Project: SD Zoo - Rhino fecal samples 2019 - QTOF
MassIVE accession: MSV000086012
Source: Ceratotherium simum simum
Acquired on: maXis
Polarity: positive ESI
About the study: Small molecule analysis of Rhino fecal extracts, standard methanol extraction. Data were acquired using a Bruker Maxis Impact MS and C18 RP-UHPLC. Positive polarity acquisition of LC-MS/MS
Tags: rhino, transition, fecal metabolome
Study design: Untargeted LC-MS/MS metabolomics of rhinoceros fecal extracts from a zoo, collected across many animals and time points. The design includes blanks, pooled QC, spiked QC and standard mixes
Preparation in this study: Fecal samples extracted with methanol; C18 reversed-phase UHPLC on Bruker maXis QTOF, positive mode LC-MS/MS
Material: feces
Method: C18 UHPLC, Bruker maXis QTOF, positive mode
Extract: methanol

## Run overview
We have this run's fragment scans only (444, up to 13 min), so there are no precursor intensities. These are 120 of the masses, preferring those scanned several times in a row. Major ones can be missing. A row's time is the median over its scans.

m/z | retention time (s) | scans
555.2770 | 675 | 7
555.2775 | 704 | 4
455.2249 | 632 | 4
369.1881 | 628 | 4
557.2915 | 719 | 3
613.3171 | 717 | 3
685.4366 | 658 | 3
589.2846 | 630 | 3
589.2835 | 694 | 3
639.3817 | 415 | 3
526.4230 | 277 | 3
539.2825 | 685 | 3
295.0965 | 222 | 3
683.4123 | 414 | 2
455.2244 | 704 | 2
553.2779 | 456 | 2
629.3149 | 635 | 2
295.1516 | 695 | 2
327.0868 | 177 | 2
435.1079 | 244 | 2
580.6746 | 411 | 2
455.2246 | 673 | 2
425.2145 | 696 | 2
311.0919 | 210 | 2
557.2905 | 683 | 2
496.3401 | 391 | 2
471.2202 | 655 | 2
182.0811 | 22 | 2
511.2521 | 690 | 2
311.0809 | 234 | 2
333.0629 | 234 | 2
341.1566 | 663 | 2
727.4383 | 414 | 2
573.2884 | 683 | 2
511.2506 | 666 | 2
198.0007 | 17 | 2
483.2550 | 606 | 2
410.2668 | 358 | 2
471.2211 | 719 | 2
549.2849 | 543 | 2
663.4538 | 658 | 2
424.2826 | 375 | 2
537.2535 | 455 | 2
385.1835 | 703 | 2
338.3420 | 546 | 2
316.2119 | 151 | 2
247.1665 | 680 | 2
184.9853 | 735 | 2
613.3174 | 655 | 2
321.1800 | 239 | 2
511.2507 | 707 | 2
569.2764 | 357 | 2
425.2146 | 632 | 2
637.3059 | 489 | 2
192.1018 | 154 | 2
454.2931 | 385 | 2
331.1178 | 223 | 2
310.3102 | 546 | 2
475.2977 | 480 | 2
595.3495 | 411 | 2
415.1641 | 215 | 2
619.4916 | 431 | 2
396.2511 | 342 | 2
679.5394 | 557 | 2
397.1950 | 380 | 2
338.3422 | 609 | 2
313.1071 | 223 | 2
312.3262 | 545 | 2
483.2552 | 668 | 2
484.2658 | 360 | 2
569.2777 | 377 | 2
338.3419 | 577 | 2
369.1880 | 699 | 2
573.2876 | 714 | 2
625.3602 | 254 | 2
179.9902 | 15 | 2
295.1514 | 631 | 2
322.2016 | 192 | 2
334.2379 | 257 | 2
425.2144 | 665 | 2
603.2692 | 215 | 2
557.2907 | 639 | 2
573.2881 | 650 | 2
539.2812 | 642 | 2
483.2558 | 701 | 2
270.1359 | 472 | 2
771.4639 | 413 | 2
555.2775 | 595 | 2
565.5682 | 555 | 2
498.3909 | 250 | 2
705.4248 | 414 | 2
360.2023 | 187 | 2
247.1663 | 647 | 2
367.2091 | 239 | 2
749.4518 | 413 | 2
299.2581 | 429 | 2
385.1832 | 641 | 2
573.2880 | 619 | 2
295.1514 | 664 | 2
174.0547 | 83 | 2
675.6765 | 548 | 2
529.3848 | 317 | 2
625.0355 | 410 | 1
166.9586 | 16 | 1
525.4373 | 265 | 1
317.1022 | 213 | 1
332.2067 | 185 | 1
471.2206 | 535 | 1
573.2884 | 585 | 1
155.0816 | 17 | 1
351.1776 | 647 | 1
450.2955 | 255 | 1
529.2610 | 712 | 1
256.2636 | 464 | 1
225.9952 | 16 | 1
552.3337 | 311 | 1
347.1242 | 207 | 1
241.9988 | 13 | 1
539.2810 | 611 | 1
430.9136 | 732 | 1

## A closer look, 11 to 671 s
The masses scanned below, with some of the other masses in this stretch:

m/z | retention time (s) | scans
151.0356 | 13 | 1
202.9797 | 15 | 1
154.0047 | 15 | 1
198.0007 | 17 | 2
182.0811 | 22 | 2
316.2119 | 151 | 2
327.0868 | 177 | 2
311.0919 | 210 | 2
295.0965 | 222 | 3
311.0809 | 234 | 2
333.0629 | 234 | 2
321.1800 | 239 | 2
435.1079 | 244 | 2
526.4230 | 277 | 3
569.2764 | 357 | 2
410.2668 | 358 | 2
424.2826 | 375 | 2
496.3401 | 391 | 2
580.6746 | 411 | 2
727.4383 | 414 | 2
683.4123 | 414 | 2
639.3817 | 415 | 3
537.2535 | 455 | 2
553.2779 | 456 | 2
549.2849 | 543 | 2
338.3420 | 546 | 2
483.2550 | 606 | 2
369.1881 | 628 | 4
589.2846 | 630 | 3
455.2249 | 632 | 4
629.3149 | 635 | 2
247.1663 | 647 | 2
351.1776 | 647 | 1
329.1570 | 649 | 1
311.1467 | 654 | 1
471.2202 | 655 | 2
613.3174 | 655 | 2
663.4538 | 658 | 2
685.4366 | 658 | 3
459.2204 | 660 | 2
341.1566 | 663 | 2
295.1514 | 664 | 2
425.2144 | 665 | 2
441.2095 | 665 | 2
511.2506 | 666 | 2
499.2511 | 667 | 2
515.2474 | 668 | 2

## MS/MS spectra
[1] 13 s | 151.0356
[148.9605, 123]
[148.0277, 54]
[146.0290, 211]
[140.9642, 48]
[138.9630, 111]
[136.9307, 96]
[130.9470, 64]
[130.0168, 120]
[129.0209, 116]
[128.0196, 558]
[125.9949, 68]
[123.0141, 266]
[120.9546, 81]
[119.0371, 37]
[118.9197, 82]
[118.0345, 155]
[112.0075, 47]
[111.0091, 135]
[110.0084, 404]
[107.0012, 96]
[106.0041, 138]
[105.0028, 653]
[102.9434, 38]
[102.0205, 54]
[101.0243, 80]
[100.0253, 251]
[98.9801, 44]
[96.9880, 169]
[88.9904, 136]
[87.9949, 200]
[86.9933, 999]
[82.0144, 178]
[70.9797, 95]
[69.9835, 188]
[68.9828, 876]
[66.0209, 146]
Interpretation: Reads as magnesium adduct ion (MgC5H7N2O2+).

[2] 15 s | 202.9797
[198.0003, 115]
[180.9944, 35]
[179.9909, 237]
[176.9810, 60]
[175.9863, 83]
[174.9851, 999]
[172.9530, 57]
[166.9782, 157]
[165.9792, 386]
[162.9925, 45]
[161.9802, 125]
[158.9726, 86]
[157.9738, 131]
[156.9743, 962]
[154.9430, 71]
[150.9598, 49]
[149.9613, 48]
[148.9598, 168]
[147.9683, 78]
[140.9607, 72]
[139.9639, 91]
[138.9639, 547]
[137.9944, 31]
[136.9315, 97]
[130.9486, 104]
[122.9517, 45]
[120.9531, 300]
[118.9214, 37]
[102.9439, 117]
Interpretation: Likely inorganic or metal-containing ion.

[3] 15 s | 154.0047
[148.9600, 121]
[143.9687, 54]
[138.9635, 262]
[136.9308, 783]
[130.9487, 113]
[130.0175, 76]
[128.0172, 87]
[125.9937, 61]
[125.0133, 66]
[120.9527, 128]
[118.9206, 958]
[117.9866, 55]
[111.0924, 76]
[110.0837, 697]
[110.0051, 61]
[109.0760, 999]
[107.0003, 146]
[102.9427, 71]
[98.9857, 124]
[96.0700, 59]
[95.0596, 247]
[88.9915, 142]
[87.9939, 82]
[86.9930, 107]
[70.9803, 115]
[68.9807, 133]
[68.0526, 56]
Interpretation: No formula scored well. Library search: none.

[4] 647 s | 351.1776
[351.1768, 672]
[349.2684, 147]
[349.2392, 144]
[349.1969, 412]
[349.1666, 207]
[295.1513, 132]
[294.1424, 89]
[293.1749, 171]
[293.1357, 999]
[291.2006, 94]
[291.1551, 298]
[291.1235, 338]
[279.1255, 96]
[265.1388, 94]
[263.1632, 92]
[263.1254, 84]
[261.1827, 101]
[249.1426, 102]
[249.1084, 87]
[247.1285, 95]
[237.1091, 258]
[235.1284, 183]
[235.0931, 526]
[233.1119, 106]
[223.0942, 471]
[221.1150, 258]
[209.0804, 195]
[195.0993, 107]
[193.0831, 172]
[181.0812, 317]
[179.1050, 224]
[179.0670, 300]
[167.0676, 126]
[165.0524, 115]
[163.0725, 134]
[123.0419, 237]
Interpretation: Ion C17H28NaO6+, likely [M+Na]+ of C17H28O6; structure open.
Annotated peaks:
  m/z 351.1768 precursor
  m/z 295.1513 C14H24NaO5+ loss of C3H4O
  m/z 293.1357 C14H22NaO5+ loss of C3H6O
  m/z 291.1551 C15H24NaO4+ loss of C2H4O2
  m/z 263.1254 C13H20NaO4+ loss of C4H8O2
  m/z 261.1827 C15H26NaO2+ loss of C2H2O4
  m/z 249.1084 C12H18NaO4+
  m/z 235.0931 C11H16NaO4+
  m/z 223.0942 C10H16NaO4+
  m/z 221.1150 C11H18NaO3+
  m/z 179.1050 C9H16NaO2+
  m/z 167.0676 C7H12NaO3+
  m/z 165.0524 C7H10NaO3+
  m/z 163.0725 C8H12NaO2+

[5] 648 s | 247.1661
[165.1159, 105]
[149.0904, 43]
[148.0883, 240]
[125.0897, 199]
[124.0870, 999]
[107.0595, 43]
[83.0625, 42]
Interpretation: Tentative composition C12H19N6+.
Annotated peaks:
  m/z 148.0883 C8H10N3+ loss of C4H9N3
  m/z 124.0870 C6H10N3+
  m/z 107.0595 C6H7N2+

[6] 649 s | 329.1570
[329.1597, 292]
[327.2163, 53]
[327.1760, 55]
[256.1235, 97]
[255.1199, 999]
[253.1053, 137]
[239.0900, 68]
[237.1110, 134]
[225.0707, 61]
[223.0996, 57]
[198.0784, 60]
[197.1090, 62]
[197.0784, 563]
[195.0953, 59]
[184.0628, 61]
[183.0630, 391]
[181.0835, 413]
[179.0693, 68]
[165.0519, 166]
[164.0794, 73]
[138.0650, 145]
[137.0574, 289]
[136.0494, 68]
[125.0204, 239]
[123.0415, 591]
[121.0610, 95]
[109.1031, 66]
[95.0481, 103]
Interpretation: Tentative formulas, best first: C14H26NaO7+, score 0.14. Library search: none.

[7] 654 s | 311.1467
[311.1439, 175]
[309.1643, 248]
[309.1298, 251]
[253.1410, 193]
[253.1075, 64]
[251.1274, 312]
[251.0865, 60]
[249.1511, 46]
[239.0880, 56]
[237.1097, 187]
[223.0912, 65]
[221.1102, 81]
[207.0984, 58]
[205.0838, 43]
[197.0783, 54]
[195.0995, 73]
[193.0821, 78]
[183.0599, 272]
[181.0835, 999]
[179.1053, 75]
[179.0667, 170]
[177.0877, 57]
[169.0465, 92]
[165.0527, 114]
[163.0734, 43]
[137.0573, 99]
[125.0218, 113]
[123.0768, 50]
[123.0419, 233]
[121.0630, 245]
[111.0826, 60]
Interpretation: Tentative composition C14H24NaO6+. The call may need more than this one scan.
Annotated peaks:
  m/z 311.1439 precursor
  m/z 253.1410 C12H22NaO4+ loss of C2H2O2
  m/z 239.0880 C10H16NaO5+ loss of C4H8O
  m/z 207.0984 C10H16NaO3+
  m/z 205.0838 C10H14NaO3+
  m/z 179.1053 C9H16NaO2+
  m/z 177.0877 C9H14NaO2+
  m/z 169.0465 C6H10NaO4+
  m/z 165.0527 C7H10NaO3+
  m/z 163.0734 C8H12NaO2+
  m/z 125.0218 C4H6NaO3+
  m/z 121.0630 C6H10NaO+

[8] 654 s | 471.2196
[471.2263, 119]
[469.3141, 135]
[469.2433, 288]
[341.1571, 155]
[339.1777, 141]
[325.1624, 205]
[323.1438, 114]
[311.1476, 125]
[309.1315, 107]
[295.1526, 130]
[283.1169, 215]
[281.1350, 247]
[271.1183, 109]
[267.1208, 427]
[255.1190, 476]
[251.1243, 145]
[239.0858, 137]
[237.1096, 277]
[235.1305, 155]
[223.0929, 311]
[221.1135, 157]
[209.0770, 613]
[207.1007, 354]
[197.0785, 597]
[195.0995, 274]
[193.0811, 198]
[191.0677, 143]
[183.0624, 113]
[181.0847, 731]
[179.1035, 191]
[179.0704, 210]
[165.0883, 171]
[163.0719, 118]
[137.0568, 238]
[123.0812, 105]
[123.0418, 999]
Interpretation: Losses from the precursor: C5H8O4 to 339.1777, C6H10O4 to 325.1624. No formula scored well. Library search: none.

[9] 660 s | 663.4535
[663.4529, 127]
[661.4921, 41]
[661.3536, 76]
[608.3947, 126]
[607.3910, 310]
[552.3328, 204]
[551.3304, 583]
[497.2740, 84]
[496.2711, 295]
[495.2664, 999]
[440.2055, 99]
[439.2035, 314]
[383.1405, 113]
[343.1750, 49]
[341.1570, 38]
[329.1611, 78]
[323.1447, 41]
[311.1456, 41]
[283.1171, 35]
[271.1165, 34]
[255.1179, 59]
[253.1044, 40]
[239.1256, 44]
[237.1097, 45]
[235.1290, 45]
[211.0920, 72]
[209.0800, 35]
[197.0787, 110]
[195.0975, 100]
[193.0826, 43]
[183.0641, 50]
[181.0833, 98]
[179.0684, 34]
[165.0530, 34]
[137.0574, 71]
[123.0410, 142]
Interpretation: Likely Tris(2,4-di-tert-butylphenyl)phosphate, CC(C)(C)c1ccc(OP(=O)(Oc2ccc(C(C)(C)C)cc2C(C)(C)C)Oc2ccc(C(C)(C)C)cc2C(C)(C)C)c(C(C)(C)C)c1 (C42H63O4P, [M+H]+). Likely class: Organic phosphoric acids and derivatives.
Annotated peaks:
  m/z 663.4529 precursor
  m/z 607.3910 C38H56O4P+ loss of C4H8
  m/z 551.3304 C34H48O4P+
  m/z 495.2664 C30H40O4P+
  m/z 439.2035 C26H32O4P+
  m/z 383.1405 C22H24O4P+
  m/z 323.1447 C24H19O+
  m/z 311.1456 C23H19O+
Ranked candidates for C42H63O4P [M+H]+:
  Tris(2,4-di-tert-butylphenyl)phosphate, CC(C)(C)c1ccc(OP(=O)(Oc2ccc(C(C)(C)C)cc2C(C)(C)C)Oc2ccc(C(C)(C)C)cc2C(C)(C)C)c(C(C)(C)C)c1, p=0.80
  something else, p=0.20

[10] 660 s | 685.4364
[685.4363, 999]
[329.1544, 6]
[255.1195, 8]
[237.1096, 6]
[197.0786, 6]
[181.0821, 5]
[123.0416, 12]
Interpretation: Elutes with scan 9, and together they fit one molecule, C42H63O4P, as [M+H]+ there and [M+Na]+ here. That would make the ion C42H63NaO4P+.

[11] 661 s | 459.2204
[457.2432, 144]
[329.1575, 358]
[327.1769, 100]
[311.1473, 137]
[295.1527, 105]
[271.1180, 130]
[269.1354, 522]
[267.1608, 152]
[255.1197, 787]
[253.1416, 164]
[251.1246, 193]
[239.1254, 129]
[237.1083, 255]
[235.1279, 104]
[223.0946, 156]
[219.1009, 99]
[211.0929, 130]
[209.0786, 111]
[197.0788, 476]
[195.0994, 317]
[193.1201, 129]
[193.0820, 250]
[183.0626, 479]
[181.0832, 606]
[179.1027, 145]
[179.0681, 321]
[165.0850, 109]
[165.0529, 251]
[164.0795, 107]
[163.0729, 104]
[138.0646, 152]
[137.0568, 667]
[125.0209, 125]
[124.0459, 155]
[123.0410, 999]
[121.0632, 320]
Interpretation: Tentative composition C20H36NaO10+. This ion alone may not settle the call.
Annotated peaks:
  m/z 329.1575 C14H26NaO7+
  m/z 327.1769 C15H28NaO6+
  m/z 311.1473 C14H24NaO6+
  m/z 295.1527 C14H24NaO5+
  m/z 269.1354 C12H22NaO5+
  m/z 267.1608 C15H23O4+
  m/z 253.1416 C12H22NaO4+
  m/z 251.1246 C12H20NaO4+
  m/z 239.1254 C11H20NaO4+
  m/z 223.0946 C10H16NaO4+
  m/z 211.0929 C9H16NaO4+
  m/z 193.1201 C10H18NaO2+
  m/z 183.0626 C7H12NaO4+
  m/z 165.0529 C7H10NaO3+
  m/z 163.0729 C8H12NaO2+
  m/z 125.0209 C4H6NaO3+
  m/z 121.0632 C6H10NaO+

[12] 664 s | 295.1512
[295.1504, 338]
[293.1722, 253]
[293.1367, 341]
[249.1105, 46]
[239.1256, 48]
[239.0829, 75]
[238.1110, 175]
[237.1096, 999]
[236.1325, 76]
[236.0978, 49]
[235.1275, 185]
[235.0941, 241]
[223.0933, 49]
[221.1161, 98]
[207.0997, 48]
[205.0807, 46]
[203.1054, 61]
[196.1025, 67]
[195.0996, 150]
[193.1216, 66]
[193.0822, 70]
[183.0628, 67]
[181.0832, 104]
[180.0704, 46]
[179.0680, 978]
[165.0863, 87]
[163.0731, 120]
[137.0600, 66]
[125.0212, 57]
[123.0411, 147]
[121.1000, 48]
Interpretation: Tentative composition C14H24NaO5+.
Annotated peaks:
  m/z 295.1504 precursor
  m/z 249.1105 C12H18NaO4+ loss of C2H6O
  m/z 239.1256 C11H20NaO4+ loss of C3H4O
  m/z 235.0941 C11H16NaO4+ loss of C3H8O
  m/z 223.0933 C10H16NaO4+ loss of C4H8O
  m/z 207.0997 C10H16NaO3+ loss of C4H8O2
  m/z 203.1054 C11H16NaO2+ loss of C3H8O3
  m/z 183.0628 C7H12NaO4+
  m/z 163.0731 C8H12NaO2+
  m/z 125.0212 C4H6NaO3+
Ranked candidates for C14H24O5 [M+Na]+:
  1,2-bis[(4S)-2,2-dimethyl-1,3-dioxolan-4-yl]but-3-en-2-ol, C=CC(O)(CC1COC(C)(C)O1)C1COC(C)(C)O1, p=0.16
  something else, p=0.84

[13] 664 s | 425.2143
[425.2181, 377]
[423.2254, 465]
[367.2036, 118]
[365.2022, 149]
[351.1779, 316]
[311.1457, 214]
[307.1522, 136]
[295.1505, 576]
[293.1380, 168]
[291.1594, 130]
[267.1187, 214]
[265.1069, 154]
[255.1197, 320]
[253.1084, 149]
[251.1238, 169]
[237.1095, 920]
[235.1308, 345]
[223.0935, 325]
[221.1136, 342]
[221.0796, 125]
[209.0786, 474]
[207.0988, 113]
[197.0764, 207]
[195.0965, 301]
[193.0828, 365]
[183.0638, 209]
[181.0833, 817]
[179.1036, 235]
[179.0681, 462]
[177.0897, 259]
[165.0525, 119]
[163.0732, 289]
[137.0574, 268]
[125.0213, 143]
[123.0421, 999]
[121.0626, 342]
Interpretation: Ion C20H34NaO8+, likely [M+Na]+ of C20H34O8; structure open.
Annotated peaks:
  m/z 425.2181 precursor
  m/z 351.1779 C17H28NaO6+ loss of C3H6O2
  m/z 311.1457 C14H24NaO6+
  m/z 307.1522 C15H24NaO5+
  m/z 295.1505 C14H24NaO5+
  m/z 293.1380 C14H22NaO5+
  m/z 265.1069 C12H18NaO5+
  m/z 253.1084 C13H17O5+
  m/z 223.0935 C10H16NaO4+
  m/z 221.0796 C10H14NaO4+
  m/z 207.0988 C10H16NaO3+
  m/z 183.0638 C7H12NaO4+
  m/z 179.1036 C9H16NaO2+
  m/z 177.0897 C9H14NaO2+
  m/z 165.0525 C7H10NaO3+
  m/z 163.0732 C8H12NaO2+
  m/z 125.0213 C4H6NaO3+
  m/z 121.0626 C6H10NaO+

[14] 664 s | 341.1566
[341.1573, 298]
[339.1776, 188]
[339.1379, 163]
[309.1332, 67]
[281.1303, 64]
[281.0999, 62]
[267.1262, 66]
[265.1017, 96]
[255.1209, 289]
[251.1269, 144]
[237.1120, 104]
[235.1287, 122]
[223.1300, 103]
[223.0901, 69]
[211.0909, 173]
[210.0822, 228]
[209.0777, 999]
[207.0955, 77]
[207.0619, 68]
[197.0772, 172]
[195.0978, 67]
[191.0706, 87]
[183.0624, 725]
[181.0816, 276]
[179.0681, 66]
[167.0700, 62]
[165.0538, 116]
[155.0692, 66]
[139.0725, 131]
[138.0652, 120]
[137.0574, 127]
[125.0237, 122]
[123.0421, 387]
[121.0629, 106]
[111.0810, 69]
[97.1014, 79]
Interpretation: Tentative composition C15H26NaO7+. The call may need more than this one scan.
Annotated peaks:
  m/z 341.1573 precursor
  m/z 309.1332 C14H22NaO6+ loss of CH4O
  m/z 281.0999 C12H18NaO6+ loss of C3H8O
  m/z 223.1300 C11H20NaO3+
  m/z 207.0619 C9H12NaO4+
  m/z 183.0624 C7H12NaO4+
  m/z 167.0700 C9H11O3+
  m/z 155.0692 C6H12NaO3+
  m/z 139.0725 C6H12NaO2+
  m/z 125.0237 C6H5O3+
  m/z 121.0629 C6H10NaO+
  m/z 111.0810 C7H11O+
  m/z 97.1014 C7H13+

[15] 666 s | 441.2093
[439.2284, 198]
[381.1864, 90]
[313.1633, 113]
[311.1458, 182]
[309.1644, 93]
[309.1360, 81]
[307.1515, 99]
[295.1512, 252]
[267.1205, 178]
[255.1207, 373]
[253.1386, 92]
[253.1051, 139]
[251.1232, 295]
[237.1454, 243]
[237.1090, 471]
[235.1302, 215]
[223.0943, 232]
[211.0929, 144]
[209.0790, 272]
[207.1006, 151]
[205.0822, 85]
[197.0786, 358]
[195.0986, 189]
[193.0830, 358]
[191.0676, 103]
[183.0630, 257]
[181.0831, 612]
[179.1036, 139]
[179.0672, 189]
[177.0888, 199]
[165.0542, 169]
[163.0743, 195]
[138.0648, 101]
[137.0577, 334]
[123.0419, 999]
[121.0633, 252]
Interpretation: Ion C20H34NaO9+, likely [M+Na]+ of C20H34O9; structure open. This scan alone may not settle the call.
Annotated peaks:
  m/z 381.1864 C18H30NaO7+ loss of C2H4O2
  m/z 311.1458 C14H24NaO6+
  m/z 307.1515 C15H24NaO5+
  m/z 295.1512 C14H24NaO5+
  m/z 267.1205 C12H20NaO5+
  m/z 253.1051 C11H18NaO5+
  m/z 237.1454 C12H22NaO3+
  m/z 223.0943 C10H16NaO4+
  m/z 211.0929 C9H16NaO4+
  m/z 191.0676 C9H12NaO3+
  m/z 183.0630 C7H12NaO4+
  m/z 179.1036 C9H16NaO2+
  m/z 177.0888 C9H14NaO2+
  m/z 165.0542 C9H9O3+
  m/z 163.0743 C8H12NaO2+
  m/z 121.0633 C6H10NaO+

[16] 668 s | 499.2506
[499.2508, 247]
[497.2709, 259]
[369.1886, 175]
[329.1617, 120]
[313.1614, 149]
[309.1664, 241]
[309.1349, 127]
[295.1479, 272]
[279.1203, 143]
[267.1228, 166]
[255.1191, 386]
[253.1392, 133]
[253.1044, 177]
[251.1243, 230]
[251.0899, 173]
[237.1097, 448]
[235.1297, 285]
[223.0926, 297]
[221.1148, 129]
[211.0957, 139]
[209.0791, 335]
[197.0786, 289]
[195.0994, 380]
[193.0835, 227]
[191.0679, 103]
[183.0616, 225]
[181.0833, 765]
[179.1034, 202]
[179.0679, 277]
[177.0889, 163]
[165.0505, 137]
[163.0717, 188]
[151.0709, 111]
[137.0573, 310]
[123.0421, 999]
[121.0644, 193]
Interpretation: Tentative composition C23H40NaO10+. This scan alone may not settle the call.
Annotated peaks:
  m/z 499.2508 precursor
  m/z 369.1886 C17H30NaO7+
  m/z 329.1617 C16H25O7+
  m/z 313.1614 C14H26NaO6+
  m/z 309.1664 C15H26NaO5+
  m/z 279.1203 C13H20NaO5+
  m/z 253.1044 C11H18NaO5+
  m/z 251.1243 C12H20NaO4+
  m/z 251.0899 C11H16NaO5+
  m/z 221.1148 C11H18NaO3+
  m/z 191.0679 C9H12NaO3+
  m/z 179.1034 C9H16NaO2+
  m/z 177.0889 C9H14NaO2+
  m/z 121.0644 C8H9O+

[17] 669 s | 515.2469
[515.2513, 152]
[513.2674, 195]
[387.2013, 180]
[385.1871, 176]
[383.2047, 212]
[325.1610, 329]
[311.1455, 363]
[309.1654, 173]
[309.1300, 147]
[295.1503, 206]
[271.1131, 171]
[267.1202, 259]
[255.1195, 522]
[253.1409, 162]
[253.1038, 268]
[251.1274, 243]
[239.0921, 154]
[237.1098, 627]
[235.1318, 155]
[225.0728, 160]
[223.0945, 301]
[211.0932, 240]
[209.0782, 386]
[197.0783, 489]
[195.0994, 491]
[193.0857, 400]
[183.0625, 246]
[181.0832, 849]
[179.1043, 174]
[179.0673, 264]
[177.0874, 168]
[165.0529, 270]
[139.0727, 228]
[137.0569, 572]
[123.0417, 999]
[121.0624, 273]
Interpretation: Tentative composition C21H35N6O9+. The call may need more than this one scan.
Annotated peaks:
  m/z 515.2513 precursor
  m/z 383.2047 C16H27N6O5+

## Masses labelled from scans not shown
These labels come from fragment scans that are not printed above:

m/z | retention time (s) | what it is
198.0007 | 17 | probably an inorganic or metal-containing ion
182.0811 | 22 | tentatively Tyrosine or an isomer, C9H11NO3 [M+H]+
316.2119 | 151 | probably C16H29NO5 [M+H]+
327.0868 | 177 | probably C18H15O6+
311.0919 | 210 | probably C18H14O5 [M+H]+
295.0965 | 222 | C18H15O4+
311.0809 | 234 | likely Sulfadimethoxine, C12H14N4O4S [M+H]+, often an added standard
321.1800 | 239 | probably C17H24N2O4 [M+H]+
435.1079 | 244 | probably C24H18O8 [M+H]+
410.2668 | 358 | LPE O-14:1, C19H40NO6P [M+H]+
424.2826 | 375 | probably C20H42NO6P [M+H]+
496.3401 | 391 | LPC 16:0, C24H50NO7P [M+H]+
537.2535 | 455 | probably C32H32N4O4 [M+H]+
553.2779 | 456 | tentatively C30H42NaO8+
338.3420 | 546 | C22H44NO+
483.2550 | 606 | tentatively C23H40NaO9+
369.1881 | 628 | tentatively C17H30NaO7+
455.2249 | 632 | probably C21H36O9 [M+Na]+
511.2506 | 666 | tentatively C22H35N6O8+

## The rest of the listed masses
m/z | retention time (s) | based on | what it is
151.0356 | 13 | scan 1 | probably a magnesium adduct ion
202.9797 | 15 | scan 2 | probably an inorganic or metal-containing ion
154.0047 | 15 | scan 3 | no label
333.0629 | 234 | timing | probably [M+Na]+ of the molecule that gives 311.0809 (likely Sulfadimethoxine), often an added standard
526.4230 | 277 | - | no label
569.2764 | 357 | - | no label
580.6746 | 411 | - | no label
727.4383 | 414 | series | likely an ethoxylated polymer, one of a series with steps of C2H4O
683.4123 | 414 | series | likely an ethoxylated polymer, one of a series with steps of C2H4O
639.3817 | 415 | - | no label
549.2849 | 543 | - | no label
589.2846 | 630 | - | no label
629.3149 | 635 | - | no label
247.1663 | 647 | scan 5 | tentatively C12H19N6+
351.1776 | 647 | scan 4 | probably C17H28O6 [M+Na]+
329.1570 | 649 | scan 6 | no label
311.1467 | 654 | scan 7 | tentatively C14H24NaO6+
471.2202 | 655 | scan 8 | no label
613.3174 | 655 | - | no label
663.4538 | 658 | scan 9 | likely Tris(2,4-di-tert-butylphenyl)phosphate, C42H63O4P [M+H]+, usually a lab contaminant
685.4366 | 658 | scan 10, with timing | probably [M+Na]+ of the molecule that gives 663.4538 (likely Tris(2,4-di-tert-butylphenyl)phosphate), usually a lab contaminant
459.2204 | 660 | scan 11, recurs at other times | tentatively C20H36NaO10+ (perhaps background, or a peak's tail)
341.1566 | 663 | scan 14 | tentatively C15H26NaO7+
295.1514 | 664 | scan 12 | tentatively C14H24NaO5+
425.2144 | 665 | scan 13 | probably C20H34O8 [M+Na]+
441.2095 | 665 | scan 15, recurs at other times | probably C20H34O9 [M+Na]+ (perhaps background, or a peak's tail)
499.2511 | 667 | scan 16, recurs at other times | tentatively C23H40NaO10+ (perhaps background, or a peak's tail)
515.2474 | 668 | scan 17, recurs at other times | tentatively C21H35N6O9+ (perhaps background, or a peak's tail)

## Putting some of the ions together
- At 234 s, 2 masses probably come from one molecule, likely Sulfadimethoxine (C12H14N4O4S), often an added standard: 311.0809 [M+H]+ and 333.0629 [M+Na]+.
- At 658 s, 2 masses probably come from one molecule, likely Tris(2,4-di-tert-butylphenyl)phosphate (C42H63O4P), usually a lab contaminant: 663.4538 [M+H]+ and 685.4366 [M+Na]+.